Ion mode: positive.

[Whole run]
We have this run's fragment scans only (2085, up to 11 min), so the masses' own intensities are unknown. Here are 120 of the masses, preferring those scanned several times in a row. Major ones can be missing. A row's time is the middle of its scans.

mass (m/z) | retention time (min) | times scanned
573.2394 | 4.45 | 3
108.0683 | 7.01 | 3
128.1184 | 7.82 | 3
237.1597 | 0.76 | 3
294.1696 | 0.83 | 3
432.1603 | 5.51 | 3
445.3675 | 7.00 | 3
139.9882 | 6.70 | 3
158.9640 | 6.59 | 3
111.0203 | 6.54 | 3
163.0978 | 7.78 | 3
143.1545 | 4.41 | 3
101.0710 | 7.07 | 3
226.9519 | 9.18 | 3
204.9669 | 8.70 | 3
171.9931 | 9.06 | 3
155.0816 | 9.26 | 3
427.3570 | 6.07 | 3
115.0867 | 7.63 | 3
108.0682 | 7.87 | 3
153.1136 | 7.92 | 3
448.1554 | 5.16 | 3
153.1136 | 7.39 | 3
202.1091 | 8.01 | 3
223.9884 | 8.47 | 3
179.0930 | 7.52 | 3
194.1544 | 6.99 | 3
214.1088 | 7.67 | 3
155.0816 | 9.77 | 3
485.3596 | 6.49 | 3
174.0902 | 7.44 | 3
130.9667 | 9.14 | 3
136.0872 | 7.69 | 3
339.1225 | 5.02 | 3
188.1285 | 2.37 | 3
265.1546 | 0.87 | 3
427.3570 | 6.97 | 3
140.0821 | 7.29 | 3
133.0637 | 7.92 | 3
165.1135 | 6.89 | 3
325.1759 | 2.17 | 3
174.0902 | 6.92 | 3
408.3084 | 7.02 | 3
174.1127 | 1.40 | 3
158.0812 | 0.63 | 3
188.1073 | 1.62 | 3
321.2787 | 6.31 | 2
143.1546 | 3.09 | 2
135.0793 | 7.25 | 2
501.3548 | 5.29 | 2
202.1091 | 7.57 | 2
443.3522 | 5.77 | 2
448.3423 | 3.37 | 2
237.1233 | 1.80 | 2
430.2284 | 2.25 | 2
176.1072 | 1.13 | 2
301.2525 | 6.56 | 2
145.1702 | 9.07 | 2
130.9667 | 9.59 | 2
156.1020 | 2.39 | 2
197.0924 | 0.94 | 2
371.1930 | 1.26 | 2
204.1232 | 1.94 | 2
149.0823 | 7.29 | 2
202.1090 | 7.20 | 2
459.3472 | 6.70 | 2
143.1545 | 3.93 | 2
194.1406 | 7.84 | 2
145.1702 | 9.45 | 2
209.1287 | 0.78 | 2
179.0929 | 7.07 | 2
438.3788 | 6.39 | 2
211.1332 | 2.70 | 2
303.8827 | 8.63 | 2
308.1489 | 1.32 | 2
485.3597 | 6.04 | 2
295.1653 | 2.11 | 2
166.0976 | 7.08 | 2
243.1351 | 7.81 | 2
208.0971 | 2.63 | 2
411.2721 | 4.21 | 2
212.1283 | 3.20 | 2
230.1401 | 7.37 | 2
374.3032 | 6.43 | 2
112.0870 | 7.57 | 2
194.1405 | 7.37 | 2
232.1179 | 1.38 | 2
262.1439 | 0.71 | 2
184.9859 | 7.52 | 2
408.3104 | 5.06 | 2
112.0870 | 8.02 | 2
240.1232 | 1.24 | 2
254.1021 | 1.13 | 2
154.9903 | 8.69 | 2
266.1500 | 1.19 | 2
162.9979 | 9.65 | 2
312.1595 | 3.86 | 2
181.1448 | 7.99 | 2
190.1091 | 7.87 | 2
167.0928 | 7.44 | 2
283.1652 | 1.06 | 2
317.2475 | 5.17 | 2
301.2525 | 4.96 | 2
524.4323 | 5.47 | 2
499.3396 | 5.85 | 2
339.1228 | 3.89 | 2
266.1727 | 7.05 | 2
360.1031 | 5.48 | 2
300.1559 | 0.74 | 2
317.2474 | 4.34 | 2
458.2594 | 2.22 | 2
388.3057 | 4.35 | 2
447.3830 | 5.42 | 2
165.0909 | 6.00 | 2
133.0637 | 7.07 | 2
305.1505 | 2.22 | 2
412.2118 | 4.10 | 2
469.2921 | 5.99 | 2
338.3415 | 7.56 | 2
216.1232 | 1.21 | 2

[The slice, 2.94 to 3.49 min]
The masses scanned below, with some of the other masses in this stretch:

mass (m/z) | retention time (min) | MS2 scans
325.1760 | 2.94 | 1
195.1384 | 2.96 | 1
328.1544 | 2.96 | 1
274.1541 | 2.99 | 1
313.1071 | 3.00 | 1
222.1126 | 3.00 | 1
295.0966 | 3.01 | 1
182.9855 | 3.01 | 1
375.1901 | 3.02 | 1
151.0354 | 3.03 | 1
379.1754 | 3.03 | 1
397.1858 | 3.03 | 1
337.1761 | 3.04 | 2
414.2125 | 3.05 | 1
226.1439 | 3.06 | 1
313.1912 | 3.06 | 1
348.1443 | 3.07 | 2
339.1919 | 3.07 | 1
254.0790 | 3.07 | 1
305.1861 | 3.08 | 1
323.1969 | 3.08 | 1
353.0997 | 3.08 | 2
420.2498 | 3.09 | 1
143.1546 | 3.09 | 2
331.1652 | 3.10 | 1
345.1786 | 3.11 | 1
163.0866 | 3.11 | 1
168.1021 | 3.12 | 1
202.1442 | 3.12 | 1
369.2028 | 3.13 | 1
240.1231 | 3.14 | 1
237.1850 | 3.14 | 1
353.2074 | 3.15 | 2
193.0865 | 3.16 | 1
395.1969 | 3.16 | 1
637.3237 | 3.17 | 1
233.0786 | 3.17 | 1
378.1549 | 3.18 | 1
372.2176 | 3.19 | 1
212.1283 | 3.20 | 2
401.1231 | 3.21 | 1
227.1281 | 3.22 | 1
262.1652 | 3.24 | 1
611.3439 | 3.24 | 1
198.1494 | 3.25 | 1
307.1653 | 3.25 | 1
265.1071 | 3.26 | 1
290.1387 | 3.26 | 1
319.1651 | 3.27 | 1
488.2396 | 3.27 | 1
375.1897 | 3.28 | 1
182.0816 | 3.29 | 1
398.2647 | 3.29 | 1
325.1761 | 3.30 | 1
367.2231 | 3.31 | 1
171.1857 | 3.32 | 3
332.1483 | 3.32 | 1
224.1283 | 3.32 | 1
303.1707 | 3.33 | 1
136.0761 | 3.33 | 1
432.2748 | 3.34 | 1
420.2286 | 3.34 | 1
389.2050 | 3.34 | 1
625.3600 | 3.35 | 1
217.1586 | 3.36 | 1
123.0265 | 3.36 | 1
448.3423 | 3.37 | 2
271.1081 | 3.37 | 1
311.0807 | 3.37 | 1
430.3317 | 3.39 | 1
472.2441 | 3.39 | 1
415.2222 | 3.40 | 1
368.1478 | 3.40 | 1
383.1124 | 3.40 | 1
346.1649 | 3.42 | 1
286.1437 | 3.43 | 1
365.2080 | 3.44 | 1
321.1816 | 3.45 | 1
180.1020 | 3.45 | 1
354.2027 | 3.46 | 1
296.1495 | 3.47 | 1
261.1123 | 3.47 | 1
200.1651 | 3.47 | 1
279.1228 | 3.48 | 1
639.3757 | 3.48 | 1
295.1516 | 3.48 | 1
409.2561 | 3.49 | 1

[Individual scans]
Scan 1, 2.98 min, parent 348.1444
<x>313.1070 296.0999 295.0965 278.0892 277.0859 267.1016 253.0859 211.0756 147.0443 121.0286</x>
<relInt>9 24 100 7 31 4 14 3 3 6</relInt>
The ion is C18H22NO6+. Estimated probability 0.99.
Annotated peaks:
- 313.1070 C18H17O5+ loss of H2O + NH3
- 295.0965 C18H15O4+ loss of 2 H2O + NH3
- 277.0859 C18H13O3+
- 267.1016 C17H15O3+
- 253.0859 C16H13O3+
- 121.0286 C7H5O2+

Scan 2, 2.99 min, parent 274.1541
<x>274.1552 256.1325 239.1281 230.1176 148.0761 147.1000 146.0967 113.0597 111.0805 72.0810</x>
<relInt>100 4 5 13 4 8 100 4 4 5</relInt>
Ranked ion formulas (unconfirmed): C15H20N3O2+ 0.83. If right, neutral C15H19N3O2, [M+H]+. Assuming C15H20N3O2+: assigned ions: 230.1176 C14H16NO2+, 148.0761 C9H10NO+, 146.0967 C10H12N+, 113.0597 C6H9O2+, 111.0805 C7H11O+, 72.0810 C4H10N+.

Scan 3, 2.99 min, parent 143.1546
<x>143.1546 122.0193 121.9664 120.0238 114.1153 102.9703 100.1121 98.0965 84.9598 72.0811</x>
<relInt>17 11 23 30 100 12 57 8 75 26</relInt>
Ion C8H19N2+, likely [M+H]+ of C8H18N2; structure open. Estimated probability 0.82.
Annotated peaks:
- 143.1546 C8H19N2+ (precursor)
- 100.1121 C6H14N+ loss of C2H5N
- 98.0965 C6H12N+ loss of C2H7N
- 72.0811 C4H10N+ loss of C4H9N

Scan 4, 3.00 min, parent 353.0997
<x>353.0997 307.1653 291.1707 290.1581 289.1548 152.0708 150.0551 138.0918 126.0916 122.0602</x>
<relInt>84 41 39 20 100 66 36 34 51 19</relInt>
The ion is C18H18NaO6+. This ion alone may not settle the call. Much of the strong signal is not assigned to this ion.

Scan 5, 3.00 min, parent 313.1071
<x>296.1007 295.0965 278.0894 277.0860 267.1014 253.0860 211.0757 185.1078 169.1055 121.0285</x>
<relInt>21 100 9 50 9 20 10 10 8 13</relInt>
Ion C18H17O5+, likely [M+H]+ of C18H16O5; structure open. Estimated probability 0.94.
Annotated peaks:
- 295.0965 C18H15O4+ loss of H2O
- 277.0860 C18H13O3+ loss of 2 H2O
- 267.1014 C17H15O3+ loss of CH2O2
- 253.0860 C16H13O3+ loss of C2H4O2
- 211.0757 C14H11O2+ loss of C4H6O3
- 121.0285 C7H5O2+ loss of C11H12O3

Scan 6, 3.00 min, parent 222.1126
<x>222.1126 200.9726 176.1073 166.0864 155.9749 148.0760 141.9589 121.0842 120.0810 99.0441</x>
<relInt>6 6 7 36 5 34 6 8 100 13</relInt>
[M+H]+ of C12H15NO3; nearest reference CCC(=O)NC(Cc1ccccc1)C(=O)O, or a close isomer.
Annotated peaks:
- 222.1126 C12H16NO3+ (precursor)
- 176.1073 C11H14NO+ loss of CH2O2
- 166.0864 C9H12NO2+ loss of C3H4O
- 120.0810 C8H10N+ loss of C4H6O3

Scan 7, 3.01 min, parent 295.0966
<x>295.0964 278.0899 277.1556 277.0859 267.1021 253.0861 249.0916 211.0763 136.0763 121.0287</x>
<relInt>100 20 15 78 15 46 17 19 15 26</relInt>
Comes out with scan 5, and the two masses fit one molecule, C18H16O5, as [M+H]+ there and [M+H-H2O]+ here. The ion is then C18H15O4+.
Annotated peaks:
- 295.0964 C18H15O4+ (precursor)
- 277.0859 C18H13O3+ loss of H2O
- 267.1021 C17H15O3+ loss of CO
- 253.0861 C16H13O3+ loss of C2H2O
- 249.0916 C17H13O2+ loss of CH2O2
- 211.0763 C14H11O2+ loss of C4H4O2
- 121.0287 C7H5O2+ loss of C11H10O2

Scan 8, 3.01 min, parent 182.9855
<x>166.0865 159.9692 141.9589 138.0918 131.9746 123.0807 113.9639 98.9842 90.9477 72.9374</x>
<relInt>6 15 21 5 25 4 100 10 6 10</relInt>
Reads as inorganic or metal-containing ion. Estimated probability 0.80.

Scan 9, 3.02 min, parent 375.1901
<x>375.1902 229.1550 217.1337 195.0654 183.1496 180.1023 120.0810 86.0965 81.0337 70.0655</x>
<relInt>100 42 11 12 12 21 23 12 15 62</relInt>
Low-mass fragments fit 120.0810 C8H10N+, 86.0965 C5H12N+, 81.0337 C5H5O+, 70.0655 C4H8N+.

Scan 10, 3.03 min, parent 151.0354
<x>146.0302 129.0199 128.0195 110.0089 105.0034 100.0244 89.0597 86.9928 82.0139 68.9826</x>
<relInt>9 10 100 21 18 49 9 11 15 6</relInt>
Likely magnesium adduct ion: MgC5H7N2O2+. Estimated probability 0.79.

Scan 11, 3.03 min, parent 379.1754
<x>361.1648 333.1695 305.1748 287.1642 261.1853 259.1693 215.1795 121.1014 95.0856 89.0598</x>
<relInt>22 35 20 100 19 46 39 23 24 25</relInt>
The ion is C20H27O7+. Estimated probability 0.99.
Annotated peaks:
- 361.1648 C20H25O6+ loss of H2O
- 333.1695 C19H25O5+ loss of CH2O2
- 305.1748 C18H25O4+ loss of C2H2O3
- 287.1642 C18H23O3+ loss of C2H4O4
- 261.1853 C17H25O2+ loss of C3H2O5
- 259.1693 C17H23O2+ loss of C3H4O5
- 215.1795 C16H23+ loss of C4H4O7
- 121.1014 C9H13+
- 95.0856 C7H11+
- 89.0598 C4H9O2+

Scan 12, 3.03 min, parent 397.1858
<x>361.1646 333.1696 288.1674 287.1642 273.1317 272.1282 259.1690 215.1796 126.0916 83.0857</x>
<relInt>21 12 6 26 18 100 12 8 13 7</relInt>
The ion is C20H29O8+. A better scan would help confirm this. Much of the strong signal is not assigned to this ion.

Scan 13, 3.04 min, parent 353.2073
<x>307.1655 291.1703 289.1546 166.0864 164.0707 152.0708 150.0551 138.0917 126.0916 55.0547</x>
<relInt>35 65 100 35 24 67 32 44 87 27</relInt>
Tentative composition C18H29N2O5+. This ion alone may not settle the call. Estimated probability 0.78.
Annotated peaks:
- 307.1655 C16H23N2O4+ loss of C2H6O
- 291.1703 C16H23N2O3+ loss of C2H6O2
- 289.1546 C16H21N2O3+
- 166.0864 C9H12NO2+ loss of C9H17NO3
- 164.0707 C9H10NO2+ loss of C9H19NO3
- 152.0708 C8H10NO2+
- 150.0551 C8H8NO2+
- 138.0917 C8H12NO+
- 126.0916 C7H12NO+
- 55.0547 C4H7+

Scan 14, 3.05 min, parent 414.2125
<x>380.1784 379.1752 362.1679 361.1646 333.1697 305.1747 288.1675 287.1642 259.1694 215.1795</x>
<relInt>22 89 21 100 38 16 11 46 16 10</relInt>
Ion C20H32NO8+, likely [M+NH4]+ of C20H28O8; structure open. Estimated probability 0.95.
Annotated peaks:
- 379.1752 C20H27O7+ loss of H2O + NH3
- 361.1646 C20H25O6+ loss of 2 H2O + NH3
- 333.1697 C19H25O5+
- 305.1747 C18H25O4+ loss of C2H7NO4
- 287.1642 C18H23O3+
- 259.1694 C17H23O2+ loss of C3H9NO6
- 215.1795 C16H23+ loss of C4H9NO8

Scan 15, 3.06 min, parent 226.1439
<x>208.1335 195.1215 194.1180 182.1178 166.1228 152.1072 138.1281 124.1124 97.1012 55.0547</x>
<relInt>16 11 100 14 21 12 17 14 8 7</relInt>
The ion is C12H20NO3+. Estimated probability 1.00.
Annotated peaks:
- 208.1335 C12H18NO2+ loss of H2O
- 194.1180 C11H16NO2+ loss of CH4O
- 182.1178 C10H16NO2+ loss of C2H4O
- 166.1228 C10H16NO+ loss of C2H4O2
- 152.1072 C9H14NO+ loss of C3H6O2
- 138.1281 C9H16N+ loss of C3H4O3
- 124.1124 C8H14N+ loss of C4H6O3
- 97.1012 C7H13+ loss of C5H7NO3
- 55.0547 C4H7+ loss of C8H13NO3

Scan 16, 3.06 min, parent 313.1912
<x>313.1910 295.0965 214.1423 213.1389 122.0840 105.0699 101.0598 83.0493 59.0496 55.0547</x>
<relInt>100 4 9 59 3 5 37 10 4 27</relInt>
Tentative composition C19H25N2O2+. Estimated probability 0.51.
Annotated peaks:
- 313.1910 C19H25N2O2+ (precursor)
- 213.1389 C14H17N2+ loss of C5H8O2
- 105.0699 C8H9+
- 101.0598 C5H9O2+
- 83.0493 C5H7O+
- 59.0496 C3H7O+
- 55.0547 C4H7+

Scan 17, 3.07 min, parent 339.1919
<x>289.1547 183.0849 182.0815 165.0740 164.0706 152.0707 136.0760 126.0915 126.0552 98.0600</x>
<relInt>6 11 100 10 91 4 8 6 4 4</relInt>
Tentative composition C17H27N2O5+. This ion alone may not settle the call. Estimated probability 0.59.
Annotated peaks:
- 289.1547 C16H21N2O3+
- 182.0815 C9H12NO3+ loss of C8H15NO2
- 164.0706 C9H10NO2+ loss of C8H17NO3
- 136.0760 C8H10NO+
- 126.0915 C7H12NO+

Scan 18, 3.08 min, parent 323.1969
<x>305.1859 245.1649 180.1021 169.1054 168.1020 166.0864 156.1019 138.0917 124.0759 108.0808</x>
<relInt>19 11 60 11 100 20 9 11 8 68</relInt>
Tentative composition C17H27N2O4+. Estimated probability 0.64.
Annotated peaks:
- 305.1859 C17H25N2O3+ loss of H2O
- 245.1649 C15H21N2O+ loss of C2H6O3
- 180.1021 C10H14NO2+ loss of C7H13NO2
- 168.1020 C9H14NO2+ loss of C8H13NO2
- 166.0864 C9H12NO2+ loss of C8H15NO2
- 156.1019 C8H14NO2+ loss of C9H13NO2
- 138.0917 C8H12NO+ loss of C9H15NO3
- 124.0759 C7H10NO+ loss of C10H17NO3
- 108.0808 C7H10N+

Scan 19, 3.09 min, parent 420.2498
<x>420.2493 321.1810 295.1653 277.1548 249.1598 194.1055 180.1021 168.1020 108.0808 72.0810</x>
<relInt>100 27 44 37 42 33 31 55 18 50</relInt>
The ion is C22H34N3O5+. Estimated probability 0.98.
Annotated peaks:
- 420.2493 C22H34N3O5+ (precursor)
- 321.1810 C17H25N2O4+ loss of C5H9NO
- 295.1653 C15H23N2O4+ loss of C7H11NO
- 277.1548 C15H21N2O3+ loss of C7H13NO2
- 249.1598 C14H21N2O2+ loss of C8H13NO3
- 194.1055 C10H14N2O2+•
- 180.1021 C10H14NO2+
- 168.1020 C9H14NO2+
- 108.0808 C7H10N+
- 72.0810 C4H10N+

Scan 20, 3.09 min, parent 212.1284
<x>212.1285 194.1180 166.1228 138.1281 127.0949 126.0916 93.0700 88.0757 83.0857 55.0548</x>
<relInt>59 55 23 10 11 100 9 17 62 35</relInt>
The ion is C11H18NO3+. Estimated probability 1.00.
Annotated peaks:
- 212.1285 C11H18NO3+ (precursor)
- 194.1180 C11H16NO2+ loss of H2O
- 166.1228 C10H16NO+ loss of CH2O2
- 138.1281 C9H16N+ loss of C2H2O3
- 126.0916 C7H12NO+ loss of C4H6O2
- 93.0700 C7H9+ loss of C4H9NO3
- 88.0757 C4H10NO+ loss of C7H8O2
- 83.0857 C6H11+ loss of C5H7NO3
- 55.0548 C4H7+ loss of C7H11NO3

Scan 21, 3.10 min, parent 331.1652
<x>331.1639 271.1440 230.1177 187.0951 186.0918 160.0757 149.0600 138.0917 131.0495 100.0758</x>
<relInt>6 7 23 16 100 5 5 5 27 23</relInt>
Ion C18H23N2O4+, likely [M+H]+ of C18H22N2O4; structure open. Estimated probability 0.72.
Annotated peaks:
- 331.1639 C18H23N2O4+ (precursor)
- 271.1440 C16H19N2O2+ loss of C2H4O2
- 230.1177 C14H16NO2+ loss of C4H7NO2
- 186.0918 C12H12NO+ loss of C6H11NO3
- 160.0757 C10H10NO+ loss of C8H13NO3
- 149.0600 C9H9O2+ loss of C9H14N2O2
- 138.0917 C8H12NO+ loss of C10H11NO3
- 131.0495 C9H7O+
- 100.0758 C5H10NO+

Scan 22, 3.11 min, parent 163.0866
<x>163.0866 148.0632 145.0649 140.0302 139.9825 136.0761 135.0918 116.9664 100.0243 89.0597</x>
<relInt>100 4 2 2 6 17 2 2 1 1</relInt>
Ion C9H11N2O+, likely [M+H]+ of C9H10N2O; structure open. Estimated probability 0.71.
Annotated peaks:
- 163.0866 C9H11N2O+ (precursor)
- 148.0632 C8H8N2O+•
- 136.0761 C8H10NO+ loss of HCN
- 135.0918 C8H11N2+ loss of CO

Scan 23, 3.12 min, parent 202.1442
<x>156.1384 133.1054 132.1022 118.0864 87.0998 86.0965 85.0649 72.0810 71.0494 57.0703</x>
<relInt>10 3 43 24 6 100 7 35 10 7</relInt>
Ion C10H20NO3+, likely [M+H]+ of C10H19NO3; structure open. Estimated probability 0.98. Class: Carboxylic acids and derivatives.
Annotated peaks:
- 156.1384 C9H18NO+ loss of CH2O2
- 132.1022 C6H14NO2+ loss of C4H6O
- 118.0864 C5H12NO2+ loss of C5H8O
- 86.0965 C5H12N+ loss of C5H8O3
- 85.0649 C5H9O+ loss of C5H11NO2
- 72.0810 C4H10N+ loss of C6H10O3
- 71.0494 C4H7O+ loss of C6H13NO2
- 57.0703 C4H9+ loss of C6H11NO3

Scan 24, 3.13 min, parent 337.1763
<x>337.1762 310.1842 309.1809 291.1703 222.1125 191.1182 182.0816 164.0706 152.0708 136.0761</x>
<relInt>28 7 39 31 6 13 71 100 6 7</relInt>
The ion is C17H25N2O5+. Estimated probability 0.92.
Annotated peaks:
- 337.1762 C17H25N2O5+ (precursor)
- 309.1809 C16H25N2O4+ loss of CO
- 291.1703 C16H23N2O3+ loss of CH2O2
- 222.1125 C12H16NO3+ loss of C5H9NO2
- 191.1182 C11H15N2O+ loss of C6H10O4
- 182.0816 C9H12NO3+ loss of C8H13NO2
- 164.0706 C9H10NO2+ loss of C8H15NO3
- 152.0708 C8H10NO2+ loss of C9H15NO3
- 136.0761 C8H10NO+

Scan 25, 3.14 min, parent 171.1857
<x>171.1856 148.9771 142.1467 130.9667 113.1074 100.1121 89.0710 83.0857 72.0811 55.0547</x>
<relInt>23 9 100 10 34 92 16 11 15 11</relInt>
Ion C10H23N2+, likely [M+H]+ of C10H22N2; structure open. Estimated probability 0.87.
Structure candidates for C10H22N2 [M+H]+, most likely first:
- 0.15 N,N,N',N'-tetraethylethene-1,2-diamine, CCN(C=CN(CC)CC)CC
- 0.85 none of these
Annotated peaks:
- 171.1856 C10H23N2+ (precursor)
- 113.1074 C6H13N2+ loss of C4H10
- 100.1121 C6H14N+ loss of C4H9N
- 83.0857 C6H11+ loss of C4H12N2
- 72.0811 C4H10N+ loss of C6H13N
- 55.0547 C4H7+ loss of C6H16N2

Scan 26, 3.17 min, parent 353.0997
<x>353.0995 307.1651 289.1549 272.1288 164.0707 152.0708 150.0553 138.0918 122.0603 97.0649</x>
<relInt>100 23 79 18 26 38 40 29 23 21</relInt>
Tentative composition C18H18NaO6+. This ion alone may not settle the call. Much of the strong signal is not assigned to this ion.

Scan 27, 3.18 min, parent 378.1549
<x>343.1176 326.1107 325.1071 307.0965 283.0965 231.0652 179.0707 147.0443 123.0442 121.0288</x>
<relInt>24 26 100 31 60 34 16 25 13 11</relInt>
Ion C19H24NO7+, likely [M+NH4]+ of C19H20O7; structure open. Estimated probability 0.95.
Annotated peaks:
- 343.1176 C19H19O6+ loss of H2O + NH3
- 325.1071 C19H17O5+ loss of 2 H2O + NH3
- 307.0965 C19H15O4+
- 283.0965 C17H15O4+
- 231.0652 C13H11O4+ loss of C6H13NO3
- 179.0707 C10H11O3+ loss of C9H13NO4
- 147.0443 C9H7O2+
- 123.0442 C7H7O2+
- 121.0288 C7H5O2+

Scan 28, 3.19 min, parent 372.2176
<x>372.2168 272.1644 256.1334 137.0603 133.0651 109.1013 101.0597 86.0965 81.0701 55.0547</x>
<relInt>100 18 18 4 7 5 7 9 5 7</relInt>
Ranked ion formulas (unconfirmed): C22H30NO4+ 0.67. Assuming C22H30NO4+: fragments: 272.1644 C17H22NO2+, 256.1334 C16H18NO2+, 137.0603 C8H9O2+, 133.0651 C9H9O+, 109.1013 C8H13+, 101.0597 C5H9O2+, 86.0965 C5H12N+, 81.0701 C6H9+, 55.0547 C4H7+.

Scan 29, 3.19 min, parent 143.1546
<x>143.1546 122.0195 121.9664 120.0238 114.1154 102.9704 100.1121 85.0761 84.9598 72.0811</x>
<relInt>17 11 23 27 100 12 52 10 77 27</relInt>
Ion C8H19N2+, likely [M+H]+ of C8H18N2; structure open. Estimated probability 0.74.
Annotated peaks:
- 143.1546 C8H19N2+ (precursor)
- 100.1121 C6H14N+ loss of C2H5N
- 85.0761 C4H9N2+ loss of C4H10
- 72.0811 C4H10N+ loss of C4H9N

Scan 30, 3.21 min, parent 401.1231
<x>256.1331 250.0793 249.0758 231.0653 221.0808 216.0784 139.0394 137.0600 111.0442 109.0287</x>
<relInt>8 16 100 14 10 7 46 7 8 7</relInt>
Ion C21H21O8+, likely [M+H]+ of C21H20O8; structure open. Estimated probability 0.95.
Annotated peaks:
- 249.0758 C13H13O5+ loss of C8H8O3
- 231.0653 C13H11O4+ loss of C8H10O4
- 221.0808 C12H13O4+ loss of C9H8O4
- 139.0394 C7H7O3+
- 137.0600 C8H9O2+
- 111.0442 C6H7O2+
- 109.0287 C6H5O2+

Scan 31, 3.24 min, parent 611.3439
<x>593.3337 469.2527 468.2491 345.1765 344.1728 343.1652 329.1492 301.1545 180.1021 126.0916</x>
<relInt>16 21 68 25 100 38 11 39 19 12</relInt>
Ion C33H47N4O7+, likely [M+H]+ of C33H46N4O7; structure open. Estimated probability 0.97.
Annotated peaks:
- 593.3337 C33H45N4O6+ loss of H2O
- 468.2491 C26H34N3O5+ loss of C7H13NO2
- 344.1728 C19H24N2O4+•
- 343.1652 C19H23N2O4+
- 329.1492 C18H21N2O4+
- 301.1545 C17H21N2O3+
- 180.1021 C10H14NO2+
- 126.0916 C7H12NO+

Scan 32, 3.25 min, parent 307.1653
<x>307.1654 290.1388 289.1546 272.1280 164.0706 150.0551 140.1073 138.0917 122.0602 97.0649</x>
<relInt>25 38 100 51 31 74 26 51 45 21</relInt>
The ion is C16H23N2O4+. Estimated probability 0.98.
Annotated peaks:
- 307.1654 C16H23N2O4+ (precursor)
- 290.1388 C16H20NO4+ loss of NH3
- 289.1546 C16H21N2O3+ loss of H2O
- 272.1280 C16H18NO3+ loss of H2O + NH3
- 164.0706 C9H10NO2+ loss of C7H13NO2
- 150.0551 C8H8NO2+ loss of C8H15NO2
- 140.1073 C8H14NO+ loss of C8H9NO3
- 138.0917 C8H12NO+ loss of C8H11NO3
- 122.0602 C7H8NO+ loss of C9H15NO3
- 97.0649 C6H9O+

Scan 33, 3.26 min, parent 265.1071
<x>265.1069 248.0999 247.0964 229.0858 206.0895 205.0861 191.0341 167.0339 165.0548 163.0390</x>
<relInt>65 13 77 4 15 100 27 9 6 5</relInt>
The ion is C14H17O5+. Estimated probability 1.00. Class: Benzopyrans.
Annotated peaks:
- 265.1069 C14H17O5+ (precursor)
- 247.0964 C14H15O4+ loss of H2O
- 229.0858 C14H13O3+ loss of 2 H2O
- 205.0861 C12H13O3+ loss of C2H4O2
- 191.0341 C10H7O4+ loss of C4H10O
- 167.0339 C8H7O4+ loss of C6H10O
- 165.0548 C9H9O3+ loss of C5H8O2
- 163.0390 C9H7O3+ loss of C5H10O2

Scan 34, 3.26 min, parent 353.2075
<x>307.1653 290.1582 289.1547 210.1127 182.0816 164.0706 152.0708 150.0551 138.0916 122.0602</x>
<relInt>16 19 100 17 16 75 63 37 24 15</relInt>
Tentative composition C18H29N2O5+. This ion alone may not settle the call. Estimated probability 0.80.
Annotated peaks:
- 307.1653 C16H23N2O4+ loss of C2H6O
- 289.1547 C16H21N2O3+
- 210.1127 C11H16NO3+ loss of C7H13NO2
- 182.0816 C9H12NO3+ loss of C9H17NO2
- 164.0706 C9H10NO2+ loss of C9H19NO3
- 152.0708 C8H10NO2+
- 150.0551 C8H8NO2+
- 138.0916 C8H12NO+
- 122.0602 C7H8NO+

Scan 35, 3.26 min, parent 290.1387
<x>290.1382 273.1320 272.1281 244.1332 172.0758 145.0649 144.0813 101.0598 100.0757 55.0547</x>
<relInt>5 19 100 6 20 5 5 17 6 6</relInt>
The ion is C16H20NO4+. Estimated probability 1.00.
Annotated peaks:
- 290.1382 C16H20NO4+ (precursor)
- 272.1281 C16H18NO3+ loss of H2O
- 244.1332 C15H18NO2+ loss of CH2O2
- 172.0758 C11H10NO+ loss of C5H10O3
- 145.0649 C10H9O+ loss of C6H11NO3
- 144.0813 C10H10N+ loss of C6H10O4
- 101.0598 C5H9O2+ loss of C11H11NO2
- 100.0757 C5H10NO+ loss of C11H10O3
- 55.0547 C4H7+

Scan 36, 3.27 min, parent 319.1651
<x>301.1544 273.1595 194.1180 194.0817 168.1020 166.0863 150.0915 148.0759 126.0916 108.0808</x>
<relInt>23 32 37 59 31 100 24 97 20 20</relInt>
Ion C17H23N2O4+, likely [M+H]+ of C17H22N2O4; structure open. Estimated probability 0.91.
Annotated peaks:
- 301.1544 C17H21N2O3+ loss of H2O
- 273.1595 C16H21N2O2+ loss of CH2O2
- 194.1180 C11H16NO2+ loss of C6H7NO2
- 194.0817 C10H12NO3+ loss of C7H11NO
- 168.1020 C9H14NO2+ loss of C8H9NO2
- 166.0863 C9H12NO2+ loss of C8H11NO2
- 150.0915 C9H12NO+ loss of C8H11NO3
- 148.0759 C9H10NO+ loss of C8H13NO3
- 126.0916 C7H12NO+ loss of C10H11NO3
- 108.0808 C7H10N+

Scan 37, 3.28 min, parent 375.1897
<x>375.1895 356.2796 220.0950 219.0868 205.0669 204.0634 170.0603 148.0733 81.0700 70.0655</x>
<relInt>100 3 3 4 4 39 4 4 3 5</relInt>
Tentative composition C18H28N2NaO5+. This ion alone may not settle the call. Estimated probability 0.51.
Annotated peaks:
- 375.1895 C18H28N2NaO5+ (precursor)
- 220.0950 C10H15NNaO3+ loss of C8H13NO2
- 204.0634 C9H11NNaO3+ loss of C9H17NO2
- 170.0603 C11H8NO+
- 148.0733 C7H11NNaO+
- 81.0700 C6H9+
- 70.0655 C4H8N+

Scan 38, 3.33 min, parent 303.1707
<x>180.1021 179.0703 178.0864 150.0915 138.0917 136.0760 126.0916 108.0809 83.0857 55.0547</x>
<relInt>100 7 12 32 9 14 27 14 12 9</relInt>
The ion is C17H23N2O3+. Estimated probability 0.98.
Annotated peaks:
- 180.1021 C10H14NO2+ loss of C7H9NO
- 179.0703 C10H11O3+ loss of C7H12N2
- 178.0864 C10H12NO2+ loss of C7H11NO
- 150.0915 C9H12NO+ loss of C8H11NO2
- 138.0917 C8H12NO+ loss of C9H11NO2
- 136.0760 C8H10NO+ loss of C9H13NO2
- 126.0916 C7H12NO+ loss of C10H11NO2
- 108.0809 C7H10N+ loss of C10H13NO3
- 83.0857 C6H11+
- 55.0547 C4H7+

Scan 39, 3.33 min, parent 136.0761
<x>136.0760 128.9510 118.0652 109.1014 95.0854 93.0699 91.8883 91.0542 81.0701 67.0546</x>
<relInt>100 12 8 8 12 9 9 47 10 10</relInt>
The ion is C8H10NO+. Estimated probability 1.00.
Annotated peaks:
- 136.0760 C8H10NO+ (precursor)
- 118.0652 C8H8N+ loss of H2O
- 93.0699 C7H9+ loss of HNCO
- 91.0542 C7H7+ loss of CH3NO
- 81.0701 C6H9+ loss of C2HNO
- 67.0546 C5H7+ loss of C3H3NO

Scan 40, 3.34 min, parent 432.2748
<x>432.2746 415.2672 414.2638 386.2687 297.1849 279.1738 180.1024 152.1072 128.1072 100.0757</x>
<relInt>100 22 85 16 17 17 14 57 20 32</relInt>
The ion is C25H38NO5+. Estimated probability 0.97.
Structure candidates for C25H37NO5 [M+H]+, most likely first:
- 0.07 Phomacin B, CC1=CC2C=C(C)C(C)C3C(CC(C)C)NC(=O)C23OC(=O)C=CC(O)CC(CO)C1
- 0.04 Aspochalasin R, COC1CC(=O)C23C(=O)NC(CC(C)C)C2C(C)C(C)=CC3C=C(C)CCC(O)C1=O
- 0.89 none of these
Annotated peaks:
- 432.2746 C25H38NO5+ (precursor)
- 414.2638 C25H36NO4+ loss of H2O
- 386.2687 C24H36NO3+ loss of CH2O2
- 297.1849 C20H25O2+ loss of C5H13NO3
- 180.1024 C10H14NO2+
- 152.1072 C9H14NO+
- 128.1072 C7H14NO+
- 100.0757 C5H10NO+

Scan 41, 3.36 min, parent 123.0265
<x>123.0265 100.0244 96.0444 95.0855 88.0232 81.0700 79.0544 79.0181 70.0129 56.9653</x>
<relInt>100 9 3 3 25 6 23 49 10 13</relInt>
Not annotated.

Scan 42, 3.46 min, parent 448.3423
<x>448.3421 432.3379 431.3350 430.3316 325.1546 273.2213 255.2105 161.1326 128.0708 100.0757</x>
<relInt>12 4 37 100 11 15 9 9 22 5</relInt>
The ion is C27H46NO4+. Estimated probability 1.00.
Annotated peaks:
- 448.3421 C27H46NO4+ (precursor)
- 430.3316 C27H44NO3+ loss of H2O
- 273.2213 C19H29O+ loss of C8H17NO3
- 255.2105 C19H27+ loss of C8H19NO4
- 161.1326 C12H17+
- 128.0708 C6H10NO2+
- 100.0757 C5H10NO+

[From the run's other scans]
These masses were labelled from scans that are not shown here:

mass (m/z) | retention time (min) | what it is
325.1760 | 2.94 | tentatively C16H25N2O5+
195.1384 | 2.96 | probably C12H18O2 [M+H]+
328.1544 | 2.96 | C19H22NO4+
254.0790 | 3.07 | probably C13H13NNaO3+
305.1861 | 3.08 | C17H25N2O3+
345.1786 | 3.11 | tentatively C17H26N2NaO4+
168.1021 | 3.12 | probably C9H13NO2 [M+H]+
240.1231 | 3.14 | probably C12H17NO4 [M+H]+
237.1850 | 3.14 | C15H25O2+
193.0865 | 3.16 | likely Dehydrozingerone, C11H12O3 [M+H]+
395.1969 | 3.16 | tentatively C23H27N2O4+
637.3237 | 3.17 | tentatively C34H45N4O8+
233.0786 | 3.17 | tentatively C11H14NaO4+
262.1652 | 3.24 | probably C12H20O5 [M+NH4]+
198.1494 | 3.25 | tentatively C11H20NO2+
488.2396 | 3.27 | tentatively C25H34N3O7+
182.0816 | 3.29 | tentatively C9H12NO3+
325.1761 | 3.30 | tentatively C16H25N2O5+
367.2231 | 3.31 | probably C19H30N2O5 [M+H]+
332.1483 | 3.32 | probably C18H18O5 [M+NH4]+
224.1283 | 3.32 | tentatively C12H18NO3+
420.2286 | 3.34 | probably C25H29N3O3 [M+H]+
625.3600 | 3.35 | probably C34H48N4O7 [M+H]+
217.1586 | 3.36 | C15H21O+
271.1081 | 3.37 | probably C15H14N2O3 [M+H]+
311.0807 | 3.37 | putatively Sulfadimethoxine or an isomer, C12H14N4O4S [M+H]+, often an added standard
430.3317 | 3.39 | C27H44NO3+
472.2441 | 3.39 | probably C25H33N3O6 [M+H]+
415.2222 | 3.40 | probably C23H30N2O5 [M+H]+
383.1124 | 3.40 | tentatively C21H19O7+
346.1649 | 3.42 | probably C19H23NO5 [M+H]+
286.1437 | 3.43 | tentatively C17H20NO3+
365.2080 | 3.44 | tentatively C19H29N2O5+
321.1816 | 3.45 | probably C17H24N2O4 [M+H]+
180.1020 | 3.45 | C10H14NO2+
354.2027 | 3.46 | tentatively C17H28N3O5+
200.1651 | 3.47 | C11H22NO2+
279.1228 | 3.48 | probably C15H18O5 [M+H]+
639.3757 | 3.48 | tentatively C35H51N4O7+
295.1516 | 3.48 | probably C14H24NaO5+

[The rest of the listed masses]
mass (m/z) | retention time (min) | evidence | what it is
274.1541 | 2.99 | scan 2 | unlabelled
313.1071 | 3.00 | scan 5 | probably C18H16O5 [M+H]+
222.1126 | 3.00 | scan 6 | tentatively CCC(=O)NC(Cc1ccccc1)C(=O)O or an isomer, C12H15NO3 [M+H]+
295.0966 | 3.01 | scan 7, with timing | probably [M+H-H2O]+ of the molecule that gives 313.1071 (C18H16O5)
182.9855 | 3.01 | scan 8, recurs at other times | probably an inorganic or metal-containing ion (perhaps background, or a peak's tail)
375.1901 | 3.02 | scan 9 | unlabelled
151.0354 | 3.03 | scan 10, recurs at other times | probably a magnesium adduct ion (perhaps background, or a peak's tail)
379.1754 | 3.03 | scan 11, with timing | probably [M+H-H2O]+ of the molecule that gives 414.2125 (C20H28O8)
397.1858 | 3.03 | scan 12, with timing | probably [M+H]+ of the molecule that gives 414.2125 (C20H28O8)
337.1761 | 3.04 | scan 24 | C17H25N2O5+
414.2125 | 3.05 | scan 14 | probably C20H28O8 [M+NH4]+
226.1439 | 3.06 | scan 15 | C12H20NO3+
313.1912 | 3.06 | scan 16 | tentatively C19H25N2O2+
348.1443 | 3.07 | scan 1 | C18H22NO6+
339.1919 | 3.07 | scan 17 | tentatively C17H27N2O5+
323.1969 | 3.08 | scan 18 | tentatively C17H27N2O4+
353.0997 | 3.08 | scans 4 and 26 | probably C18H18NaO6+ (the spectrum may be mixed)
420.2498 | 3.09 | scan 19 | C22H34N3O5+
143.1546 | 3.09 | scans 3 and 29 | probably C8H18N2 [M+H]+
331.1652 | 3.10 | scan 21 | probably C18H22N2O4 [M+H]+
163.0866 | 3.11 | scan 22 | probably C9H10N2O [M+H]+
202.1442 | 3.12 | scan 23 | probably C10H19NO3 [M+H]+
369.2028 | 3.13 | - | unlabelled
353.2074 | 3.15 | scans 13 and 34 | tentatively C18H29N2O5+
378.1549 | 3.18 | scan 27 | probably C19H20O7 [M+NH4]+
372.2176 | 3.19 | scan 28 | unlabelled
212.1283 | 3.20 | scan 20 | C11H18NO3+
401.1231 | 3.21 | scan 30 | probably C21H20O8 [M+H]+
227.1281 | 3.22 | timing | probably [M+H-H2O]+ of the molecule that gives 262.1652 (C12H20O5)
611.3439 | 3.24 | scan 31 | probably C33H46N4O7 [M+H]+
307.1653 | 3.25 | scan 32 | C16H23N2O4+
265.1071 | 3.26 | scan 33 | C14H17O5+
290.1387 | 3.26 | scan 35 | C16H20NO4+
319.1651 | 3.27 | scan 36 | probably C17H22N2O4 [M+H]+
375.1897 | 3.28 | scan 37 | tentatively C18H28N2NaO5+
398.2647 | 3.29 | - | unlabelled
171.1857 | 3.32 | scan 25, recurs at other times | probably C10H22N2 [M+H]+ (perhaps background, or a peak's tail)
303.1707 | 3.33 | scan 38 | C17H23N2O3+
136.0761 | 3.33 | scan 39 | C8H10NO+
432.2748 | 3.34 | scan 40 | C25H38NO5+
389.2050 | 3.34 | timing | probably [M+Na]+ of the molecule that gives 367.2231 (C19H30N2O5)
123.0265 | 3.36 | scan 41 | unlabelled
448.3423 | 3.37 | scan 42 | C27H46NO4+
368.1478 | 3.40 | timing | probably [M+Na]+ of the molecule that gives 346.1649 (C19H23NO5)
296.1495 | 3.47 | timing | probably [M+NH4]+ of the molecule that gives 279.1228 (C15H18O5)
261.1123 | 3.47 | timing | probably [M+H-H2O]+ of the molecule that gives 279.1228 (C15H18O5)
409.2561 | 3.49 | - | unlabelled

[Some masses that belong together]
- At 3.00 min, 2 masses probably come from one molecule, C18H16O5: 313.1071 [M+H]+ and 295.0966 [M+H-H2O]+.
- At 3.05 min, 3 masses probably come from one molecule, C20H28O8: 414.2125 [M+NH4]+, 397.1858 [M+H]+ and 379.1754 [M+H-H2O]+.
- At 3.24 min, 2 masses probably come from one molecule, C12H20O5: 262.1652 [M+NH4]+ and 227.1281 [M+H-H2O]+.
- At 3.31 min, 2 masses probably come from one molecule, C19H30N2O5: 367.2231 [M+H]+ and 389.2050 [M+Na]+.
- At 3.42 min, 2 masses probably come from one molecule, C19H23NO5: 346.1649 [M+H]+ and 368.1478 [M+Na]+.
- At 3.48 min, 3 masses probably come from one molecule, C15H18O5: 279.1228 [M+H]+, 296.1495 [M+NH4]+ and 261.1123 [M+H-H2O]+.